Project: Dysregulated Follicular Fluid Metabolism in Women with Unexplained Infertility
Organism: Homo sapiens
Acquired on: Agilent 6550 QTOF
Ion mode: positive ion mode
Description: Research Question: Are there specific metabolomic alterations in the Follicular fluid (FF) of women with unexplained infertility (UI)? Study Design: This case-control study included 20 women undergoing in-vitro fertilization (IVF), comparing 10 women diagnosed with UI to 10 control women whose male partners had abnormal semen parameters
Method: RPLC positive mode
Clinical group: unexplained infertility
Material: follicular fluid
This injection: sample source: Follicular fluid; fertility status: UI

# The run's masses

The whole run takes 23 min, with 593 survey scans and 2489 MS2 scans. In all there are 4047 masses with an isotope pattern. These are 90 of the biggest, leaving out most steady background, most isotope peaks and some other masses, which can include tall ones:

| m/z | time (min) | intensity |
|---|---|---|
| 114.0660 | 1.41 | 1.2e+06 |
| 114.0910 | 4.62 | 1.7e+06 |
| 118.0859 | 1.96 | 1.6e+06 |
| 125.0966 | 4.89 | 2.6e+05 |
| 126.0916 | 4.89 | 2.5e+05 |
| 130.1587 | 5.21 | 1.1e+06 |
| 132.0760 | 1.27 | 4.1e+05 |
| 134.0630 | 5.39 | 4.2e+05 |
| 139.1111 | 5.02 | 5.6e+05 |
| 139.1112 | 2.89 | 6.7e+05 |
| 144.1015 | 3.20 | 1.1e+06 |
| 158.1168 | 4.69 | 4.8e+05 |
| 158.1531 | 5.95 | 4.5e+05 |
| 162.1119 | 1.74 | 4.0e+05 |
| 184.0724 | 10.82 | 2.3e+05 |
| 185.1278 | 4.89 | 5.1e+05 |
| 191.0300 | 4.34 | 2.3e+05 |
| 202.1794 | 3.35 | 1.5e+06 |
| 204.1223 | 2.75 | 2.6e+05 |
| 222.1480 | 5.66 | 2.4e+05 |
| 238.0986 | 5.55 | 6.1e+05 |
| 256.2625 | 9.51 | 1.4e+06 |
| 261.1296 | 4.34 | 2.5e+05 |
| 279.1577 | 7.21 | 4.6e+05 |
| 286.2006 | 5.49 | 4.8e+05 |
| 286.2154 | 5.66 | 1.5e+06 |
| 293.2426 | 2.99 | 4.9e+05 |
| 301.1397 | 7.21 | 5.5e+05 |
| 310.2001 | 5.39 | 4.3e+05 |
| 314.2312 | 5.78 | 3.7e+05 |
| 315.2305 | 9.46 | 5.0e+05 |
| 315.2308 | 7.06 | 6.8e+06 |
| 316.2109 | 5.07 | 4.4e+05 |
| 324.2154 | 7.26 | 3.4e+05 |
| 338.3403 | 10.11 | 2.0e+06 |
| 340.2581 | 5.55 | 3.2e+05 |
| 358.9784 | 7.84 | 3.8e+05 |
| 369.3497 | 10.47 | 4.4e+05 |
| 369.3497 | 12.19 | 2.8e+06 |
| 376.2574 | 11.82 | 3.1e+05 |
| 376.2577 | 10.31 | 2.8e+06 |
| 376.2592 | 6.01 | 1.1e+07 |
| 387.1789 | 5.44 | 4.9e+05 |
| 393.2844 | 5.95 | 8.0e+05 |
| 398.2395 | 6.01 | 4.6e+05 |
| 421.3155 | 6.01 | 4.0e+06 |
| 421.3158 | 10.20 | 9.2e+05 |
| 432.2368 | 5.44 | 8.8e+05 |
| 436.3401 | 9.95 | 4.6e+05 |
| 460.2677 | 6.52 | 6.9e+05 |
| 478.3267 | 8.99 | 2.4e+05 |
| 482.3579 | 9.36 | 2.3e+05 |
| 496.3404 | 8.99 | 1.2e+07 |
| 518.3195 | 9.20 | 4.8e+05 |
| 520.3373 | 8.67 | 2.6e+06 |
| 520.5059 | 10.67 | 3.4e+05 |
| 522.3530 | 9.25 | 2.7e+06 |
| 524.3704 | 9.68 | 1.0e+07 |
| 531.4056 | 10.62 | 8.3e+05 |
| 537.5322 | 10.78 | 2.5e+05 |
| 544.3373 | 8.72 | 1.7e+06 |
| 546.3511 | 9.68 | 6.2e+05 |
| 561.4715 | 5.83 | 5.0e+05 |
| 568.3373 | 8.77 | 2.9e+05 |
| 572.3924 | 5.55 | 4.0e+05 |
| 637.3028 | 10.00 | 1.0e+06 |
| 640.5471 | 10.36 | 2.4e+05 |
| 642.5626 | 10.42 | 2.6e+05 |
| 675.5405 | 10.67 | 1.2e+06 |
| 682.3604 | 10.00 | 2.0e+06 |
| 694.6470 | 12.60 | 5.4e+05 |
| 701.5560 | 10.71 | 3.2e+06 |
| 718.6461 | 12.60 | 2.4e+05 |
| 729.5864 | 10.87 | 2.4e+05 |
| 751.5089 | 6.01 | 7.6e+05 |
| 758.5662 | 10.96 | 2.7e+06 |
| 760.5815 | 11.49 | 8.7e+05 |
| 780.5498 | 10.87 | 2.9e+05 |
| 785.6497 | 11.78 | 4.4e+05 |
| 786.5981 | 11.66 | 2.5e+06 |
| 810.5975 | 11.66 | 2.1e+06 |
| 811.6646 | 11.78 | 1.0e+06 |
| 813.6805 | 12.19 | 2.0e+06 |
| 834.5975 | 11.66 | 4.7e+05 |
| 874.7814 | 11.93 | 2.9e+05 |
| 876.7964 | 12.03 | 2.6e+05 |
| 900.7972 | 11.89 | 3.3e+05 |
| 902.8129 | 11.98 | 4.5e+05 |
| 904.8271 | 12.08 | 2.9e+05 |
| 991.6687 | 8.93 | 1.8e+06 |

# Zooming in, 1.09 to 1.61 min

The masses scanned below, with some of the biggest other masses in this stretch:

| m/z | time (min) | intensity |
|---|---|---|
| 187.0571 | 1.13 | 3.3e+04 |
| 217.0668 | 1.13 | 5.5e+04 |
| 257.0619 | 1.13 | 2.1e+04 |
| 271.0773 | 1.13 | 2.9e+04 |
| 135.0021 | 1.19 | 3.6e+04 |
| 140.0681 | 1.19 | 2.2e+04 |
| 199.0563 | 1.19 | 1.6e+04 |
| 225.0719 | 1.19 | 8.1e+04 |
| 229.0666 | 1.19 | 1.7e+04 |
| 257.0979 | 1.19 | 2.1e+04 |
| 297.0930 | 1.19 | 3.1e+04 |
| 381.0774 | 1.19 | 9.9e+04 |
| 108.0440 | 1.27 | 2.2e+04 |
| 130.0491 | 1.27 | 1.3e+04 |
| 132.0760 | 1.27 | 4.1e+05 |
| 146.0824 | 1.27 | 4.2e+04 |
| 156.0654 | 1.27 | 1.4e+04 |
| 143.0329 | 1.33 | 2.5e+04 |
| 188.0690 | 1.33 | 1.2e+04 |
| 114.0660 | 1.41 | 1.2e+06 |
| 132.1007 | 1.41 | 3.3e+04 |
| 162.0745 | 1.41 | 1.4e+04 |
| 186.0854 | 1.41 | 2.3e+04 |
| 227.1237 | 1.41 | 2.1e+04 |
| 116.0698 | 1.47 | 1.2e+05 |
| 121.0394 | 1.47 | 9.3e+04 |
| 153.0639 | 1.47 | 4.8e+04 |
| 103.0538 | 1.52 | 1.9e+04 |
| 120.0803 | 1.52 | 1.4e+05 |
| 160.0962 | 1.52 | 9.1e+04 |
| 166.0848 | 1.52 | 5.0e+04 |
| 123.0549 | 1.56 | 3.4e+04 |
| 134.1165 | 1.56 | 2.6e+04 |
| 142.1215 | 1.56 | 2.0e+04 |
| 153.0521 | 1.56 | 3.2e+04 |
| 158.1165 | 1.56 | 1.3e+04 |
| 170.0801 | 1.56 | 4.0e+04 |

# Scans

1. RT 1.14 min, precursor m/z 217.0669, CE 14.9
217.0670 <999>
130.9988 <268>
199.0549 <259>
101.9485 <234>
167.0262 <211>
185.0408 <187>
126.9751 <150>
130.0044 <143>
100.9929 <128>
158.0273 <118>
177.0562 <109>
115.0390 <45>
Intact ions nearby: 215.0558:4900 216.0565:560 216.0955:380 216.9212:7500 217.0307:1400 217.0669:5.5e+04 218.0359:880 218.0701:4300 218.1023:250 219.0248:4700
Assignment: Best ion formula, uncertain: C7H14NaO6+. The call may need more than this one scan.

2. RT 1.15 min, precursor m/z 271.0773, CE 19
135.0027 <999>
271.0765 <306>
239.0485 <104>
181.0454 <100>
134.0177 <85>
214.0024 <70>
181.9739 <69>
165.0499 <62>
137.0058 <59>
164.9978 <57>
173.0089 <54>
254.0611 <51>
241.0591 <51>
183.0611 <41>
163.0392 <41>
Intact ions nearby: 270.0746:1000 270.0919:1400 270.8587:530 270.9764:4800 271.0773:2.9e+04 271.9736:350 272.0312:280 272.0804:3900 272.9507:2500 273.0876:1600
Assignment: Best ion formula, uncertain: C10H16NaO7+. This ion alone may not settle the call. Some main peaks are unassigned, so the spectrum may be mixed.

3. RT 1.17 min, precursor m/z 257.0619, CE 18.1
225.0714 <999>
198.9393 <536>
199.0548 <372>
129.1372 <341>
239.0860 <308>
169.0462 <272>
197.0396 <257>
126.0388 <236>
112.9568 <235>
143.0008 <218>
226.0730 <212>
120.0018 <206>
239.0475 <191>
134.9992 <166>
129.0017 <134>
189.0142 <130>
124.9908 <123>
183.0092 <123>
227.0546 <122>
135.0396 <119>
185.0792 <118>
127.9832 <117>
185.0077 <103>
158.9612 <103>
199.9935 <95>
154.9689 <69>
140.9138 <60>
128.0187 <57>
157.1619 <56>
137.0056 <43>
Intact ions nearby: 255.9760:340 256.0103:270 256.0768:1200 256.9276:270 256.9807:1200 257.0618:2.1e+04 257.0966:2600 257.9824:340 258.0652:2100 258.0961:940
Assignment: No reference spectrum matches. No formula scored well. Losses from the precursor: C2H4O2 to 197.0396.

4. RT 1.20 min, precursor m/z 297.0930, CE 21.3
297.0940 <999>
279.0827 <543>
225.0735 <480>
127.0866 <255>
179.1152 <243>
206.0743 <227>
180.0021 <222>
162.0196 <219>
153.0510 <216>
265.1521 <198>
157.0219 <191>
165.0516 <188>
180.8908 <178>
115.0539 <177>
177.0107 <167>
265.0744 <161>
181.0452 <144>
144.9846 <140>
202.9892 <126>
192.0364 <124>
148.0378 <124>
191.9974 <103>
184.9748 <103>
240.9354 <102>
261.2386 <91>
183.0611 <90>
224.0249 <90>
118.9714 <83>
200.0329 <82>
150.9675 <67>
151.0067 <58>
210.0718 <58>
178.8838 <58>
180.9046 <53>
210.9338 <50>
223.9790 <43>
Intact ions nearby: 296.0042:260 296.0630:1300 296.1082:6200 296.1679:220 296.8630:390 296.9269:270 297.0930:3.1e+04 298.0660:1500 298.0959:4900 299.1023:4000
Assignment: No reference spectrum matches. No formula scored well. Losses from the precursor: H2O to 279.0827, C5H8O4 to 165.0516. Small ions: 115.0539 C9H7+.

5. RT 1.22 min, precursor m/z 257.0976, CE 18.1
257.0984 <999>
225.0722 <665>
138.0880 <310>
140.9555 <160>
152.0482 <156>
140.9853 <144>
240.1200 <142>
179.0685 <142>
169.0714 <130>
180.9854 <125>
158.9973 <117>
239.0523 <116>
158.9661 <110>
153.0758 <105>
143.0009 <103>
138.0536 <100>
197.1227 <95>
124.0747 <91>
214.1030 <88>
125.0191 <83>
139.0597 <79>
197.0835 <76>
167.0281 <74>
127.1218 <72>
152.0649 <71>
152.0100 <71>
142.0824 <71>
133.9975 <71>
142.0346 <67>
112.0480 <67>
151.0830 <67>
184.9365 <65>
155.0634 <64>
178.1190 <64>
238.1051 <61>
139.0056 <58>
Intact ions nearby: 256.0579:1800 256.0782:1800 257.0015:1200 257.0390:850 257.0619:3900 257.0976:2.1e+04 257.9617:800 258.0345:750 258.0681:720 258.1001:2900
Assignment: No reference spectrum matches. No formula scored well. Losses from the precursor: CH4O to 225.0722.

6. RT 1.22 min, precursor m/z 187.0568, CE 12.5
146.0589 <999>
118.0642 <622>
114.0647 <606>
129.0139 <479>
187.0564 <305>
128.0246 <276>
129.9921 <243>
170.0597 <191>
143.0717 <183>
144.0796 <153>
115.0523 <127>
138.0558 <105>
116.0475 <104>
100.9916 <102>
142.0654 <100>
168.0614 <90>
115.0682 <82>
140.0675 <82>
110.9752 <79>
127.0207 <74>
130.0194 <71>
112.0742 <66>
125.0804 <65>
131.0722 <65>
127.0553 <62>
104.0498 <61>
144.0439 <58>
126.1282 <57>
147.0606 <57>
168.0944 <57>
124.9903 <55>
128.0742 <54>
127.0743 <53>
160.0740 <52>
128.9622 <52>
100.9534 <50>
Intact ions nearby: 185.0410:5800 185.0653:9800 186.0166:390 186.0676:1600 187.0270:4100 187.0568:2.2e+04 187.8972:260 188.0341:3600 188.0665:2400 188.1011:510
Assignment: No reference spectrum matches. No formula scored well. Small ions: 114.0647 C4H8N3O+.

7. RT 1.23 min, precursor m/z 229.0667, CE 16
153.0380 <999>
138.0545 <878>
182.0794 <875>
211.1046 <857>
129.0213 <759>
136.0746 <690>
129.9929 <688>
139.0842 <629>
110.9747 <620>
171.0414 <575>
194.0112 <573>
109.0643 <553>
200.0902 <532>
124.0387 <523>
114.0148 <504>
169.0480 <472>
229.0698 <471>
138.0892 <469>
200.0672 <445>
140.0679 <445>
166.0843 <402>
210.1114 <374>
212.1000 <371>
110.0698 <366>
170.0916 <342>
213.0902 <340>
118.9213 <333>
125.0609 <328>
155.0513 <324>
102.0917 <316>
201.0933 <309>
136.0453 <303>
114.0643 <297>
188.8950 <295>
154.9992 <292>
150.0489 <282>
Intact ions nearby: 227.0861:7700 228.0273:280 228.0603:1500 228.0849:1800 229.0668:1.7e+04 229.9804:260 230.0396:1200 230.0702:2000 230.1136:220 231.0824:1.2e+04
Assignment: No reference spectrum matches. No formula scored well.

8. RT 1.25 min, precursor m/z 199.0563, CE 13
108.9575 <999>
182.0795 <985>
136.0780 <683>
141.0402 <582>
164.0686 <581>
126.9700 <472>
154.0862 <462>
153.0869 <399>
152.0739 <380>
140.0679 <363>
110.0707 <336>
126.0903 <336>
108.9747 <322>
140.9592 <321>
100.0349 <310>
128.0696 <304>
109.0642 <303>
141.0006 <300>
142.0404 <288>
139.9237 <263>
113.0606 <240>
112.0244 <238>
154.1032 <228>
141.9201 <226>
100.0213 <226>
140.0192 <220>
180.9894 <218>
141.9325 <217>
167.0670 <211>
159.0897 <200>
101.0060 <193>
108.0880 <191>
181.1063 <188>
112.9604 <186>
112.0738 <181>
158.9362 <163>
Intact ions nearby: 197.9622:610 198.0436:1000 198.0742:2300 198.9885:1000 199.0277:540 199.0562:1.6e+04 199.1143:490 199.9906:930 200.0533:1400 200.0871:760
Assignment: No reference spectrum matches. No formula scored well.

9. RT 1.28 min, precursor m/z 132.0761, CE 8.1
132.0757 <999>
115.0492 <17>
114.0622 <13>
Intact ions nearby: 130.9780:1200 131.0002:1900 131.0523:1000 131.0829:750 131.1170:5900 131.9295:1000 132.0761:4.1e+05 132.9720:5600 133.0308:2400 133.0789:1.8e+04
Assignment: Ion C4H10N3O2+, likely [M+H]+ of C4H9N3O2; structure open. Confidence 0.97.
Structure candidates, most likely first:
2,5-Diketopiperazine, OC1=NCC(O)=NC1 as [M+NH4]+, p=0.07
Dioxy-creatinine, CN1CC(O)=NC1=O as [M+NH4]+, p=0.04
3-Guanidinopropionic acid, NC(N)=NCCC(=O)O as [M+H]+, p=0.03
not listed, p=0.86
Assigned peaks:
m/z 132.0757 precursor
m/z 115.0492 C4H7N2O2+ (NH3 lost)

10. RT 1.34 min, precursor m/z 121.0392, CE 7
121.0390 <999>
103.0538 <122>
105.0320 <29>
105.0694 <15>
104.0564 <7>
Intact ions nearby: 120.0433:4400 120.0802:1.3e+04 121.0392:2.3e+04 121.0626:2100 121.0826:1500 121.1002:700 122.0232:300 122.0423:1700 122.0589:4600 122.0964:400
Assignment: Best ion formula, uncertain: C6H5N2O+. This ion alone may not settle the call.

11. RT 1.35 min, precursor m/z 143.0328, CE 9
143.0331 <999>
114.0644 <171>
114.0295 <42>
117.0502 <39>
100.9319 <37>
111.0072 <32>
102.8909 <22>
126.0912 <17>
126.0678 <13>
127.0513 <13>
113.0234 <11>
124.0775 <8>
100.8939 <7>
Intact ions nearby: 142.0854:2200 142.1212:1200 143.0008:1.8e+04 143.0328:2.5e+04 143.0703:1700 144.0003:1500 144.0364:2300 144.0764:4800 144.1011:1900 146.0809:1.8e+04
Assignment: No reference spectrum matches. No formula scored well. Losses from the precursor: CH4O to 111.0072. Small ions: 113.0234 C5H5O3+, 111.0072 C5H3O3+.

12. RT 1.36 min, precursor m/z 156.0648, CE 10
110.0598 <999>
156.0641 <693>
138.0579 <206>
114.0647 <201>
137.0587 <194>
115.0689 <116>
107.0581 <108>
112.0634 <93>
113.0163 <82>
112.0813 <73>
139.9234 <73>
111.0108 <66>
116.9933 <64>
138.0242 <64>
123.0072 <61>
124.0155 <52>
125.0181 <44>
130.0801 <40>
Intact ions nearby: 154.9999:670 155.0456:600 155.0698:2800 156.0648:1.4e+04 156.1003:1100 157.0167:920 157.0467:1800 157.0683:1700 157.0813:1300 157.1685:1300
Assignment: Ion formula C7H10NO3+; adduct and structure open. Confidence 0.92.
Assigned peaks:
m/z 156.0641 precursor
m/z 110.0598 C6H8NO+ (CH2O2 lost)

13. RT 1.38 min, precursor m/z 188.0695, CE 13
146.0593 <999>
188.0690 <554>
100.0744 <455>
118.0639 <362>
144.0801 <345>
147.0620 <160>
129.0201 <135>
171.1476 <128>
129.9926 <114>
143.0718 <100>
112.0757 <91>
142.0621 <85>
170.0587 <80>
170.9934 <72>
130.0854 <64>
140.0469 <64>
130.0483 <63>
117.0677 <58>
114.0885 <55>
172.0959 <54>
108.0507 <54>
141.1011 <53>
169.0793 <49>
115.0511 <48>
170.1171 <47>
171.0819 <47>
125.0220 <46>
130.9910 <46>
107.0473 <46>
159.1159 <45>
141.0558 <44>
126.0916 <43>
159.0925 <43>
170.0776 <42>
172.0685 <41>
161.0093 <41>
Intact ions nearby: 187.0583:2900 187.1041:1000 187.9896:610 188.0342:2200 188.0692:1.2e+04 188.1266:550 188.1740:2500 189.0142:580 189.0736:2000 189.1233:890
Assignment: Ion formula C11H10NO2+; adduct and structure open. Confidence 0.99.
Assigned peaks:
m/z 188.0690 precursor
m/z 170.0587 C11H8NO+ (H2O lost)
m/z 146.0593 C9H8NO+ (C2H2O lost)
m/z 144.0801 C10H10N+ (CO2 lost)
m/z 118.0639 C8H8N+ (C3H2O2 lost)

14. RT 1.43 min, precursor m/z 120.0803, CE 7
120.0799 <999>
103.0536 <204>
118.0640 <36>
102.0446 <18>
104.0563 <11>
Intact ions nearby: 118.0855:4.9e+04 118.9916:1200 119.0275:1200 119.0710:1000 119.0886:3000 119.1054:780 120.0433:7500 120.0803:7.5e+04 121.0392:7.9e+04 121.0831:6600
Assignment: Ion formula C8H10N+; adduct and structure open. May be an in-source fragment. Confidence 1.00.
Assigned peaks:
m/z 120.0799 precursor
m/z 103.0536 C8H7+ (NH3 lost)

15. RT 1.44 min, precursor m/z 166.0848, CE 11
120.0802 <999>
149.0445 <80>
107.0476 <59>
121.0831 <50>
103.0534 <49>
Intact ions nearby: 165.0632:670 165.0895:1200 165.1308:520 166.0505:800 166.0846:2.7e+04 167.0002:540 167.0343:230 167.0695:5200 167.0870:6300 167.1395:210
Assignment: Best structure, with high confidence: Phenylalanine, NC(Cc1ccccc1)C(=O)O (C9H11NO2, [M+H]+). Confidence 0.90. Class: Carboxylic acids and derivatives.
Structure candidates for C9H11NO2 [M+H]+, most likely first:
Phenylalanine, NC(Cc1ccccc1)C(=O)O, p=0.90
not listed, p=0.10
Assigned peaks:
m/z 120.0802 C8H10N+ phenylalanine immonium
m/z 107.0476 C7H7O+ (C2H5NO lost)
m/z 103.0534 C8H7+ (CH5NO2 lost)

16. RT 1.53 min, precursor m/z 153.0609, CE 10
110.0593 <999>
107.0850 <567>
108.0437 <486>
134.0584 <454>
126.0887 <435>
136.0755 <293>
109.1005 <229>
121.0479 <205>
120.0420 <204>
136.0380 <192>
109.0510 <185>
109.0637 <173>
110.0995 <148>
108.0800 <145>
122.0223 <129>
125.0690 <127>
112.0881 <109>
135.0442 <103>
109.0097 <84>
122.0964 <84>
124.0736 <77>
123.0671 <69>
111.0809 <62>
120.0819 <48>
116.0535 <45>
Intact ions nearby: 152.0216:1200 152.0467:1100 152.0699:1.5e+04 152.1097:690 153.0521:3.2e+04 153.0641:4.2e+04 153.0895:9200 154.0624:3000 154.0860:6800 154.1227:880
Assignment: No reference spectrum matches. No formula scored well. Small ions: 108.0800 C7H10N+, 107.0850 C8H11+.

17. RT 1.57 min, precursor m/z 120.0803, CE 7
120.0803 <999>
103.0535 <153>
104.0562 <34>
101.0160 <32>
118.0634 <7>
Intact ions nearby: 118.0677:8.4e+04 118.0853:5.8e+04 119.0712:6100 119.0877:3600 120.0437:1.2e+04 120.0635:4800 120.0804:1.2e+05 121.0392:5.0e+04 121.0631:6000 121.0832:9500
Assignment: Best ion formula, uncertain: C8H10N+. Confidence 0.66.
Assigned peaks:
m/z 120.0803 precursor
m/z 103.0535 C8H7+ (NH3 lost)

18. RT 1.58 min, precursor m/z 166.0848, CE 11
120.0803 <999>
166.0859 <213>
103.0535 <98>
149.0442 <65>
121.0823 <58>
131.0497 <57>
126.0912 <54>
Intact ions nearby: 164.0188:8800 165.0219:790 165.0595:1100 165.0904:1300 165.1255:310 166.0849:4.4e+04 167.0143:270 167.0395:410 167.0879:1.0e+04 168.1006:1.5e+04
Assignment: Ion C9H12NO2+, likely [M+H]+ of C9H11NO2; structure open. Confidence 0.86.
Structure candidates, most likely first:
Cinnamic acid, O=C(O)C=Cc1ccccc1 as [M+NH4]+, p=0.16
Phenylalanine, NC(Cc1ccccc1)C(=O)O as [M+H]+, p=0.04
not listed, p=0.80
Assigned peaks:
m/z 166.0859 precursor
m/z 120.0803 C8H10N+ (CH2O2 lost)
m/z 103.0535 C8H7+ (CH5NO2 lost)

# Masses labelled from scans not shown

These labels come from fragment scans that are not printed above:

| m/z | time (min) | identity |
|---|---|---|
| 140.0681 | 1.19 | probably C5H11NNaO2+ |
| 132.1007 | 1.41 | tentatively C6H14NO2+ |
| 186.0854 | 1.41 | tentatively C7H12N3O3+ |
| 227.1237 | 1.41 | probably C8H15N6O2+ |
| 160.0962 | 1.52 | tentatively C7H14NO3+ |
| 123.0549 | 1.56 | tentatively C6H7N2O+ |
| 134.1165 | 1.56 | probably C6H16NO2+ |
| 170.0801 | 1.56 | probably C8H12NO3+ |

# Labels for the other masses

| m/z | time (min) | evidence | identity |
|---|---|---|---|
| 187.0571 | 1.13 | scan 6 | unlabelled |
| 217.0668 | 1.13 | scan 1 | tentatively C7H14NaO6+ |
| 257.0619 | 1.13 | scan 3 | unlabelled |
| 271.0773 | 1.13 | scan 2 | tentatively C10H16NaO7+ (the spectrum may be mixed) |
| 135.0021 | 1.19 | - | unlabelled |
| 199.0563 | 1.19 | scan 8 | unlabelled |
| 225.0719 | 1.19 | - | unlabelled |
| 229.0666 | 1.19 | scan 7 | unlabelled |
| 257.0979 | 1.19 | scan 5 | unlabelled |
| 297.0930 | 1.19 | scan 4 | unlabelled |
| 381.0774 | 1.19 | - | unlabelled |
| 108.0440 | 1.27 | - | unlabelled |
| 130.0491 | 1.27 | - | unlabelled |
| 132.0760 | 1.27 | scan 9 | probably C4H9N3O2 [M+H]+ |
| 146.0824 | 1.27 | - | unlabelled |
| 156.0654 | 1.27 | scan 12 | C7H10NO3+ |
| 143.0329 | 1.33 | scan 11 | unlabelled |
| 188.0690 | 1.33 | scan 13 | C11H10NO2+ |
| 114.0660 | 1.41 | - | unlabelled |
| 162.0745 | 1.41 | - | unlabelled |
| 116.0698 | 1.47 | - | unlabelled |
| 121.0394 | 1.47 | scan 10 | tentatively C6H5N2O+ |
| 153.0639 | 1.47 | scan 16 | unlabelled |
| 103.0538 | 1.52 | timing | probably an in-source fragment of the molecule that gives 120.0803 (C8H10N+) |
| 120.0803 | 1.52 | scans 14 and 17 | C8H10N+ |
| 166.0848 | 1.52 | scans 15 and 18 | Phenylalanine, C9H11NO2 [M+H]+ |
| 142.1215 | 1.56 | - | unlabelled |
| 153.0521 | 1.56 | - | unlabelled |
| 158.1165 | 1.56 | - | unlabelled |